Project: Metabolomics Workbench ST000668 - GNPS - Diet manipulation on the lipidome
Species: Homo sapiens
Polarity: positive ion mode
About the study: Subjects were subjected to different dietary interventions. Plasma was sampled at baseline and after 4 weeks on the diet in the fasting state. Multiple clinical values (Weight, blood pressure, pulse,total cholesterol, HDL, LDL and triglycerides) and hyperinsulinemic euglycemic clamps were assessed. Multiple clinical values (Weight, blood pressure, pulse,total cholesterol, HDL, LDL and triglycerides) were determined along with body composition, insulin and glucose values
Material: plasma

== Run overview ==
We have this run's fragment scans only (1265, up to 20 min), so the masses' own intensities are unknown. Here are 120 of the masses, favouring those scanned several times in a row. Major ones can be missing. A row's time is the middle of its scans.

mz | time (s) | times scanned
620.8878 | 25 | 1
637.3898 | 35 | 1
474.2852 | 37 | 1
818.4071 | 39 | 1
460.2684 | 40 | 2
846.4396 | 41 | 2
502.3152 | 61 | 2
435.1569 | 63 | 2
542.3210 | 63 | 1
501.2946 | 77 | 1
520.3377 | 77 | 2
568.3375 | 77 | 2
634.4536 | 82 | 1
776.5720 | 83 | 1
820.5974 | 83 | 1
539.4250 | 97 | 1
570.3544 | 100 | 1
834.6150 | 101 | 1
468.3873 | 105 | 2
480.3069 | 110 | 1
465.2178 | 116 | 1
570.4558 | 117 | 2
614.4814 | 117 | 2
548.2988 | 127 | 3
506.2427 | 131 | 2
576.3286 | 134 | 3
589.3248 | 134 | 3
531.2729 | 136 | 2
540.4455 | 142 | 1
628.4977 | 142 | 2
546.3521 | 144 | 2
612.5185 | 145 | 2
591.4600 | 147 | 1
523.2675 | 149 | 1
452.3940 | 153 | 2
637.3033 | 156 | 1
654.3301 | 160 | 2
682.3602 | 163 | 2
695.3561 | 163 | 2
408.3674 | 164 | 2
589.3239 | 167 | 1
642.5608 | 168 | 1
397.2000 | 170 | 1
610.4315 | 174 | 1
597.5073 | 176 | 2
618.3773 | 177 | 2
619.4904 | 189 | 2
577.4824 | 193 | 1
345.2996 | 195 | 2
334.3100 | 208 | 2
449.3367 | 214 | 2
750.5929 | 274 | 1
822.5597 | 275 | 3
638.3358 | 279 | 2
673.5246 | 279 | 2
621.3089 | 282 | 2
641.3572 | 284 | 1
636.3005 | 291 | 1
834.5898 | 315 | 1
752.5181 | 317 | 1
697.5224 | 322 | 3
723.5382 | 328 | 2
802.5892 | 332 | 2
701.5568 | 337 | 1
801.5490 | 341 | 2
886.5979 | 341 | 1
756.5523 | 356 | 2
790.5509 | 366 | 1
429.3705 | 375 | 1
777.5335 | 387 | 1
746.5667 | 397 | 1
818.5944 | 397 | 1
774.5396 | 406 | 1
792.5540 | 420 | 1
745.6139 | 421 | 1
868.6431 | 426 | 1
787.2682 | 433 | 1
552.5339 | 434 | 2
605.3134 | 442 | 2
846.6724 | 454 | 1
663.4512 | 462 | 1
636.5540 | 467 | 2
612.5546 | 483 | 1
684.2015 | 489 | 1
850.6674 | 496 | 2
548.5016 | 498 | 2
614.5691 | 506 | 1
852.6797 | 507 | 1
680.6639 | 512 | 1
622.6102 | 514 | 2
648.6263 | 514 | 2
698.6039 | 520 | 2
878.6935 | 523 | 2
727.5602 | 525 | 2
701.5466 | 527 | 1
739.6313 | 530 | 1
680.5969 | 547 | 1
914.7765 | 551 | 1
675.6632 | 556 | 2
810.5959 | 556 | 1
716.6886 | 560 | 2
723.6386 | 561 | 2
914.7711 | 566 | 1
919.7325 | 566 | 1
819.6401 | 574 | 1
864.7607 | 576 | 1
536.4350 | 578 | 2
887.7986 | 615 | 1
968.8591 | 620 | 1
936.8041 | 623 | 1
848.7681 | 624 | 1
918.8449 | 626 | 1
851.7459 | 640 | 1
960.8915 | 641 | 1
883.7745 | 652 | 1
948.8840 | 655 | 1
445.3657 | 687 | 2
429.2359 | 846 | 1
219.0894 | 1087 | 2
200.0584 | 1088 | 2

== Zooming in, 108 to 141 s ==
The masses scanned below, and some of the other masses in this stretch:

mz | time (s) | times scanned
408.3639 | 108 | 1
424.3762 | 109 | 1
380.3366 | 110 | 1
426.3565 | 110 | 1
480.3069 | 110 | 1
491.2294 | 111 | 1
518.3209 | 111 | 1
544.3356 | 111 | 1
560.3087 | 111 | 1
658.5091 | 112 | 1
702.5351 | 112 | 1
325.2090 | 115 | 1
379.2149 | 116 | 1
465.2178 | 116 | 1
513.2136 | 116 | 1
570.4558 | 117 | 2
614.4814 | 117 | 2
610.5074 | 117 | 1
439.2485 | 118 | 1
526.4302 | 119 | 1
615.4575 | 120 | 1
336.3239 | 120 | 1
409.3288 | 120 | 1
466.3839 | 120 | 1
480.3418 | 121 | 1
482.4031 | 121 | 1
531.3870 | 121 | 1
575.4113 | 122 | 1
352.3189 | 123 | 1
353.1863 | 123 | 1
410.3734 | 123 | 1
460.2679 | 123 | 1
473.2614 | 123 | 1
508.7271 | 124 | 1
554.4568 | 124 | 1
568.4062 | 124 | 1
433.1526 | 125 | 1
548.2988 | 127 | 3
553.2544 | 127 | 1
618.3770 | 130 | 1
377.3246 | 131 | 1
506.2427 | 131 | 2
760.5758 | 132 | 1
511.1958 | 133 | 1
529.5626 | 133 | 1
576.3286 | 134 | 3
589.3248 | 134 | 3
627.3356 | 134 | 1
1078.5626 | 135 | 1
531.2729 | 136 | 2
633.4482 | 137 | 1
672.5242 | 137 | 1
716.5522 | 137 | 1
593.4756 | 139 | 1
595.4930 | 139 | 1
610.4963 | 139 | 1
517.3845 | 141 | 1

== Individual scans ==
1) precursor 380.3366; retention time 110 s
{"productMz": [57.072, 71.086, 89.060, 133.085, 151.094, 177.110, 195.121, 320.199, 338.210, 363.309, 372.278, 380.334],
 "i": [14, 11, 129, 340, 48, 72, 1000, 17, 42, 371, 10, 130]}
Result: Losses from the precursor: NH3 to 363.309. Assigned product ions: 363.309 C20H43O5+, 195.121 C8H19O5+. [M+NH4]+ of C20H42O5; probably 3,6,9,12-Tetraoxatetracosan-1-ol, CCCCCCCCCCCCOCCOCCOCCOCCO or a near isomer. Likely class: Organooxygen compounds.

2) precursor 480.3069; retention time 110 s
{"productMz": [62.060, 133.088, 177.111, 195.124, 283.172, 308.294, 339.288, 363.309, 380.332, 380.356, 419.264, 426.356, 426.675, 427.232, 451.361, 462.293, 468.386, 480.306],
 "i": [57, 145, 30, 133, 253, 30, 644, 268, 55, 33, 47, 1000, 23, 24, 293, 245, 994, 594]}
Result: Assigned product ions: 339.288 C21H39O3+, 62.060 C2H8NO+. Level 3: LPE 18:1 | C23H46NO7P | [M+H]+.

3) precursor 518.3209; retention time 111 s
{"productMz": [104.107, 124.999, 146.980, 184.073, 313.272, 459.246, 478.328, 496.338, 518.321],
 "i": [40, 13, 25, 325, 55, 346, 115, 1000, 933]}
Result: Losses from the precursor: C3H9N to 459.246. Fragments: 459.246 C21H41NaO7P+, 313.272 C19H37O3+. Ion formula C24H50NNaO7P+; adduct and structure open.

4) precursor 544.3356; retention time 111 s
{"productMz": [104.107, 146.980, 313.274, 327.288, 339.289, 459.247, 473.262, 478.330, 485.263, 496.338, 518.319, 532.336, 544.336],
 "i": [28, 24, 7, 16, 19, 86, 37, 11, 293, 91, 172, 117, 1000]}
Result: Losses from the precursor: C3H9N to 485.263. Fragment formulas: 518.319 C24H50NNaO7P+, 496.338 C24H51NO7P+, 485.263 C23H43NaO7P+, 459.247 C21H41NaO7P+. C26H52NNaO7P+; most likely C26H52NO7P as [M+Na]+. No structure assigned. Likely class: Glycerophospholipids.

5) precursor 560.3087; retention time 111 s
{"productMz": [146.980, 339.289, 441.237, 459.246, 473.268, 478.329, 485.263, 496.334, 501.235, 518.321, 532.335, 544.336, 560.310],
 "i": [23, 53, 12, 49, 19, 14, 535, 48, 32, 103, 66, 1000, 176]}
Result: Elutes with scan 4, and the two masses fit one molecule, C26H52NO7P, as [M+Na]+ there and [M+K]+ here. So this ion is probably C26H52KNO7P+.

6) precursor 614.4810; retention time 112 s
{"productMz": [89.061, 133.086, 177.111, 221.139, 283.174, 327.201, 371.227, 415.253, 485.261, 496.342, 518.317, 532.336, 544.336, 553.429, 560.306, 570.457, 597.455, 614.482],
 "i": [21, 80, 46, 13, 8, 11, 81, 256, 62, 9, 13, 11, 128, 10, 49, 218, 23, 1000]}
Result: Assigned ions: 415.253 C18H39O10+, 371.227 C16H35O9+, 177.111 C8H17O4+, 133.086 C6H13O3+. Tentatively CCCCCCCCCCCCCOCCOCCOCCOCCOCCOCCOCCOCCOCCO or a related isomer (C31H64O10, [M+NH4]+). Likely class: Organooxygen compounds.

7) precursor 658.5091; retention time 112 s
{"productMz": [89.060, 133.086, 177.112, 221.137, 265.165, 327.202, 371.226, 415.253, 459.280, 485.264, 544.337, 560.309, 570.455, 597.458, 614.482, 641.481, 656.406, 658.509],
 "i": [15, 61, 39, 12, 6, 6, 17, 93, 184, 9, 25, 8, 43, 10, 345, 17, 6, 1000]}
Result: Ion formula probably C33H72NO11+. This scan alone may not settle the call.

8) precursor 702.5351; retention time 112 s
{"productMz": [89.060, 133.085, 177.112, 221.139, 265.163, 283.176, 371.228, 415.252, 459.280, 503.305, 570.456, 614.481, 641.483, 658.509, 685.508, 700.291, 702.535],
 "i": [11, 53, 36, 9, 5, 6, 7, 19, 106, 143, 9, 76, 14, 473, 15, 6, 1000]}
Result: Not annotated.

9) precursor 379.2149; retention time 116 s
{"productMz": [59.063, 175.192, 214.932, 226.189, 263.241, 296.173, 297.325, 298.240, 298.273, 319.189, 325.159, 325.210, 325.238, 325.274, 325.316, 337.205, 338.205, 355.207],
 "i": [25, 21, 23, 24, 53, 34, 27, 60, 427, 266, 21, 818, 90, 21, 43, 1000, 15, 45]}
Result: Losses from the precursor: C2H2O to 337.205. Ion formula probably C24H28FN2O+. This scan alone may not settle the call.

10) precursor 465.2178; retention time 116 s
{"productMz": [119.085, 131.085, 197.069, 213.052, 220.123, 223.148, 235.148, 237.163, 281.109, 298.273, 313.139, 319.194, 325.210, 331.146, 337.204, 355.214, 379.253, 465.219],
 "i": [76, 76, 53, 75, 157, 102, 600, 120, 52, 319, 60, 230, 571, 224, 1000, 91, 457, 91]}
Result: By mass alone: 131.085 C10H11+, 119.085 C9H11+.

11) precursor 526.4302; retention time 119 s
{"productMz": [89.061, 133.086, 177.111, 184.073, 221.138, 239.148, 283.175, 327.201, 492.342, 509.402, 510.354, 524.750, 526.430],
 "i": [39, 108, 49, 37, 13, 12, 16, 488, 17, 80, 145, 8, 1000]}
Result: Losses from the precursor: NH3 to 509.402. Assigned product ions: 509.402 C27H57O8+, 327.201 C14H31O8+. C27H60NO8+; most likely C27H56O8 as [M+NH4]+. No structure assigned. Likely class: Organooxygen compounds.

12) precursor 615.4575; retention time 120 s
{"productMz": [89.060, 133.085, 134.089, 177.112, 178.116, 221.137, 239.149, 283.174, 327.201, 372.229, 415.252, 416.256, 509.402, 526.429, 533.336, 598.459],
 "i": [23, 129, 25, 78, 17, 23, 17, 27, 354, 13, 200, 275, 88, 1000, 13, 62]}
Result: Ion formula probably C36H64NaO6+. Another ion of the same compound would help confirm this.

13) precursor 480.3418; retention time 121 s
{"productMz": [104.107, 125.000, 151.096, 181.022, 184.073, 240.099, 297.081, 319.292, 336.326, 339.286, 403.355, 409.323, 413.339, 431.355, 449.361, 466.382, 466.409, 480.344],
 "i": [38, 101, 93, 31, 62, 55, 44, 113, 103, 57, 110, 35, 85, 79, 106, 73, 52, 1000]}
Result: Ion formula C24H51NO6P+; adduct and structure open. This scan alone may not settle the call.

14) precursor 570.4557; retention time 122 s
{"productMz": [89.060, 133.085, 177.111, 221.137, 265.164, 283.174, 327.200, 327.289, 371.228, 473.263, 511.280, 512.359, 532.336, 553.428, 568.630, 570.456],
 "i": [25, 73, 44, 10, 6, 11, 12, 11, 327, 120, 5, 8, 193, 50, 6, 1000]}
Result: Fragment formulas: 553.428 C29H61O9+, 371.228 C16H35O9+, 133.085 C6H13O3+. C29H64NO9+; most likely C29H60O9 as [M+NH4]+. No structure assigned.
Ranked candidates for C29H60O9 [M+NH4]+:
CCCCCCCCCCCC(C)OCCOCCOCCOCCOCCOCCOCCOCCO (23%)
CCCCCCCCCCCCCOCCOCCOCCOCCOCCOCCOCCOCCO (6%)
CCCCCCC(CCCCCC)OCCOCCOCCOCCOCCOCCOCCOCCO (in silico) (3%)
not listed (68%)

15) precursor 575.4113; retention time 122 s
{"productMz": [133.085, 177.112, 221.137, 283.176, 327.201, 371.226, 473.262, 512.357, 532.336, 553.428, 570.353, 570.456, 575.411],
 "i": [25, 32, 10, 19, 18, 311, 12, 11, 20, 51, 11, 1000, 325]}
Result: Ion formula probably C29H60NaO9+. Another ion of the same compound would help confirm this. Some main peaks are unassigned, so the spectrum may be mixed.

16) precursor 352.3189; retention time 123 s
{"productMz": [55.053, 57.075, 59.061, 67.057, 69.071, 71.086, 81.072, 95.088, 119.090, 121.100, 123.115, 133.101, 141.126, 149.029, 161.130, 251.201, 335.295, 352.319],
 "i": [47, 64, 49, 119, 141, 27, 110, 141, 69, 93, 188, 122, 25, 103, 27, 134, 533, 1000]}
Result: Ion formula C22H42NO2+; adduct and structure open. This scan alone may not settle the call.

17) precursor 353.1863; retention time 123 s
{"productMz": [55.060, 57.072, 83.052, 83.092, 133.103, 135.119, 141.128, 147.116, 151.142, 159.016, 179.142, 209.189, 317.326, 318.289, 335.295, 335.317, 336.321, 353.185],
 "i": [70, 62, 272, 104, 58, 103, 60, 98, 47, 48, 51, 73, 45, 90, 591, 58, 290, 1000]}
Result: Ion formula probably C21H25N2O3+. This scan alone may not settle the call.

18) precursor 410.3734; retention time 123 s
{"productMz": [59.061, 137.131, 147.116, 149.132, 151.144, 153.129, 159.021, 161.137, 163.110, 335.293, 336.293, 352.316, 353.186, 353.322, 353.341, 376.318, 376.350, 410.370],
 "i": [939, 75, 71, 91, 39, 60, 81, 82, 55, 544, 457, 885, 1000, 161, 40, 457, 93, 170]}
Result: By mass alone: 149.132 C11H17+, 59.061 C2H7N2+.

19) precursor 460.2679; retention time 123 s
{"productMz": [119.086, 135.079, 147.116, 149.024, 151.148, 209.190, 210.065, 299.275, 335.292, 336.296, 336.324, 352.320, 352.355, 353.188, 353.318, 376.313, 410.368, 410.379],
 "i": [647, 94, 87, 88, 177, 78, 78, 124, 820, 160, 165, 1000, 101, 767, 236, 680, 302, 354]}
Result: By mass alone: 151.148 C11H19+, 147.116 C11H15+, 119.086 C9H11+.

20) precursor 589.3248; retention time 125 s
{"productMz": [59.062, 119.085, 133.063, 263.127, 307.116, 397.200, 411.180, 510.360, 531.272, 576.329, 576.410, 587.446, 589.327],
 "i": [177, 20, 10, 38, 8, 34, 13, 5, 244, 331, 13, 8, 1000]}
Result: Ion formula probably C35H45N2O6+. Another ion of the same compound would help confirm this.

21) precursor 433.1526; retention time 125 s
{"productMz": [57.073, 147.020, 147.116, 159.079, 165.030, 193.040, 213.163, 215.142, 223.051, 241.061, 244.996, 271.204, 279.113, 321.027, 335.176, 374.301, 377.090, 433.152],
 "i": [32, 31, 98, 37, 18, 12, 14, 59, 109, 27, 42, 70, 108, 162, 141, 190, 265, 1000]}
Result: Losses from the precursor: C4H8 to 377.090, H3PO4 to 335.176. By mass alone: 147.116 C11H15+.

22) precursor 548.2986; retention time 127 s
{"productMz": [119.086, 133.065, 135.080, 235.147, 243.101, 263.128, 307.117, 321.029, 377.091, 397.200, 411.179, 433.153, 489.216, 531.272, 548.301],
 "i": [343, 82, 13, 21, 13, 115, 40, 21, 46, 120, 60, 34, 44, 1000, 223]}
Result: Losses from the precursor: NH3 to 531.272. Assigned ions: 531.272 C33H39O6+, 119.086 C9H11+. C33H42NO6+; most likely C33H38O6 as [M+NH4]+. No structure assigned.

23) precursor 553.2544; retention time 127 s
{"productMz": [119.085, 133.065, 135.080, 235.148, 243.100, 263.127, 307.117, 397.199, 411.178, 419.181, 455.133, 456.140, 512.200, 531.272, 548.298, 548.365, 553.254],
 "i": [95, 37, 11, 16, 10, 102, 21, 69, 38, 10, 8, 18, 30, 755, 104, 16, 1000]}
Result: Elutes with scan 22, and the two masses fit one molecule, C33H38O6, as [M+NH4]+ there and [M+Na]+ here. The ion is then C33H38NaO6+.

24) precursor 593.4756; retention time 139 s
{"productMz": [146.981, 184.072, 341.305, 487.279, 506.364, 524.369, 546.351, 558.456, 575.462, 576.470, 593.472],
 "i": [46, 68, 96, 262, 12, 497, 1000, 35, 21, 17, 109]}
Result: Ion formula probably C36H65O6+. Another ion of the same compound would help confirm this. Some main peaks are unassigned, so the spectrum may be mixed.

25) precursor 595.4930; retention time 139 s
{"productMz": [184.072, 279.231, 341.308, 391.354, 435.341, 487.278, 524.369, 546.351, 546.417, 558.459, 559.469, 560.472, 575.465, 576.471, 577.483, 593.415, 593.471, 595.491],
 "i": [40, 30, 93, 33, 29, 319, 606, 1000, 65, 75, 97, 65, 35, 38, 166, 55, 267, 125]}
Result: Losses from the precursor: H2O to 577.483. Fragments: 577.483 C36H65O5+, 559.469 C36H63O4+. Ion formula probably C36H67O6+. Some main peaks are unassigned, so the spectrum may be mixed.

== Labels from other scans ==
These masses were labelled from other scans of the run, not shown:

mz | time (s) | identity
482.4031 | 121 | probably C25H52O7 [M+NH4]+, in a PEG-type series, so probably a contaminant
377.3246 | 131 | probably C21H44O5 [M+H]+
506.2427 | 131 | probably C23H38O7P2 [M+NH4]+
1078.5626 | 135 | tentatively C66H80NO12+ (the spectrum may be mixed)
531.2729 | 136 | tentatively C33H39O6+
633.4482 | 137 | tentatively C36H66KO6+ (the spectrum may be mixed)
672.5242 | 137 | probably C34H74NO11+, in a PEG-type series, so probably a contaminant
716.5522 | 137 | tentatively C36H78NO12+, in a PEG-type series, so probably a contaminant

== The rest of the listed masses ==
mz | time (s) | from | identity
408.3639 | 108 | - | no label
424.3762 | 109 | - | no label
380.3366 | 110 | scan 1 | likely 3,6,9,12-Tetraoxatetracosan-1-ol or an isomer, C20H42O5 [M+NH4]+, usually a lab contaminant
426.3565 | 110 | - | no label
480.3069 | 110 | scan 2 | LPE 18:1, C23H46NO7P [M+H]+
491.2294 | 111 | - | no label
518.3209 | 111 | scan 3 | probably C24H50NNaO7P+
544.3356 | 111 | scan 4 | probably C26H52NO7P [M+Na]+
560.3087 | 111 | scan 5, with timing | probably [M+K]+ of the molecule that gives 544.3356 (C26H52NO7P)
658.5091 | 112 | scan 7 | tentatively C33H72NO11+, in a PEG-type series, so probably a contaminant
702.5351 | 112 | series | probably a PEG-type polymer or detergent, one of a series 44.026 Da apart in neutral mass
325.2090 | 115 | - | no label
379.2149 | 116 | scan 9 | tentatively C24H28FN2O+
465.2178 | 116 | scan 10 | no label
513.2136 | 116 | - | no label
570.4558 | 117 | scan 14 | probably C29H60O9 [M+NH4]+, in a PEG-type series, so probably a contaminant
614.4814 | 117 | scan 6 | tentatively CCCCCCCCCCCCCOCCOCCOCCOCCOCCOCCOCCOCCOCCO or an isomer, C31H64O10 [M+NH4]+, usually a lab contaminant
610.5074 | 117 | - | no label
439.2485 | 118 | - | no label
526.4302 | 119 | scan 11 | probably C27H56O8 [M+NH4]+, in a PEG-type series, so probably a contaminant
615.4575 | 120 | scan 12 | tentatively C36H64NaO6+
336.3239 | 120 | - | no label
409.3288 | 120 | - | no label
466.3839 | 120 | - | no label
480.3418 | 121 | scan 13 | probably C24H51NO6P+
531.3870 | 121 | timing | probably [M+Na]+ of the molecule that gives 526.4302 (C27H56O8), in a PEG-type series, so probably a contaminant
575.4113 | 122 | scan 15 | tentatively C29H60NaO9+ (the spectrum may be mixed)
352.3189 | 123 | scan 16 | probably C22H42NO2+
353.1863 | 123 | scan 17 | tentatively C21H25N2O3+
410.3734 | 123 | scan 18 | no label
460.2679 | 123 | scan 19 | no label
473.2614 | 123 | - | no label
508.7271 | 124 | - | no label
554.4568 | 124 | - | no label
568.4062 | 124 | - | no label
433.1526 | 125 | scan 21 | no label
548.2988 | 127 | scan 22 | probably C33H38O6 [M+NH4]+
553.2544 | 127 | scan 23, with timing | probably [M+Na]+ of the molecule that gives 548.2988 (C33H38O6)
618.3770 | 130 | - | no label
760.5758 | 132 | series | probably a PEG-type polymer or detergent, one of a series 44.026 Da apart in neutral mass
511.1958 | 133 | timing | probably [M+Na]+ of the molecule that gives 506.2427 (C23H38O7P2)
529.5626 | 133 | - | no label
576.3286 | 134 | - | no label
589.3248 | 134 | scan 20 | tentatively C35H45N2O6+
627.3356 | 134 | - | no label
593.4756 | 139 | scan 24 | tentatively C36H65O6+ (the spectrum may be mixed)
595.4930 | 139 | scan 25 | tentatively C36H67O6+ (the spectrum may be mixed)
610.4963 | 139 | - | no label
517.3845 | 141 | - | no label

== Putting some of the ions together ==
- At 111 s, 2 masses probably come from one molecule, C26H52NO7P: 544.3356 [M+Na]+ and 560.3087 [M+K]+.
- At 119 s, 2 masses probably come from one molecule, C27H56O8, in a PEG-type series, so probably a contaminant: 526.4302 [M+NH4]+ and 531.3870 [M+Na]+.
- At 127 s, 2 masses probably come from one molecule, C33H38O6: 548.2988 [M+NH4]+ and 553.2544 [M+Na]+.
- At 131 s, 2 masses probably come from one molecule, C23H38O7P2: 506.2427 [M+NH4]+ and 511.1958 [M+Na]+.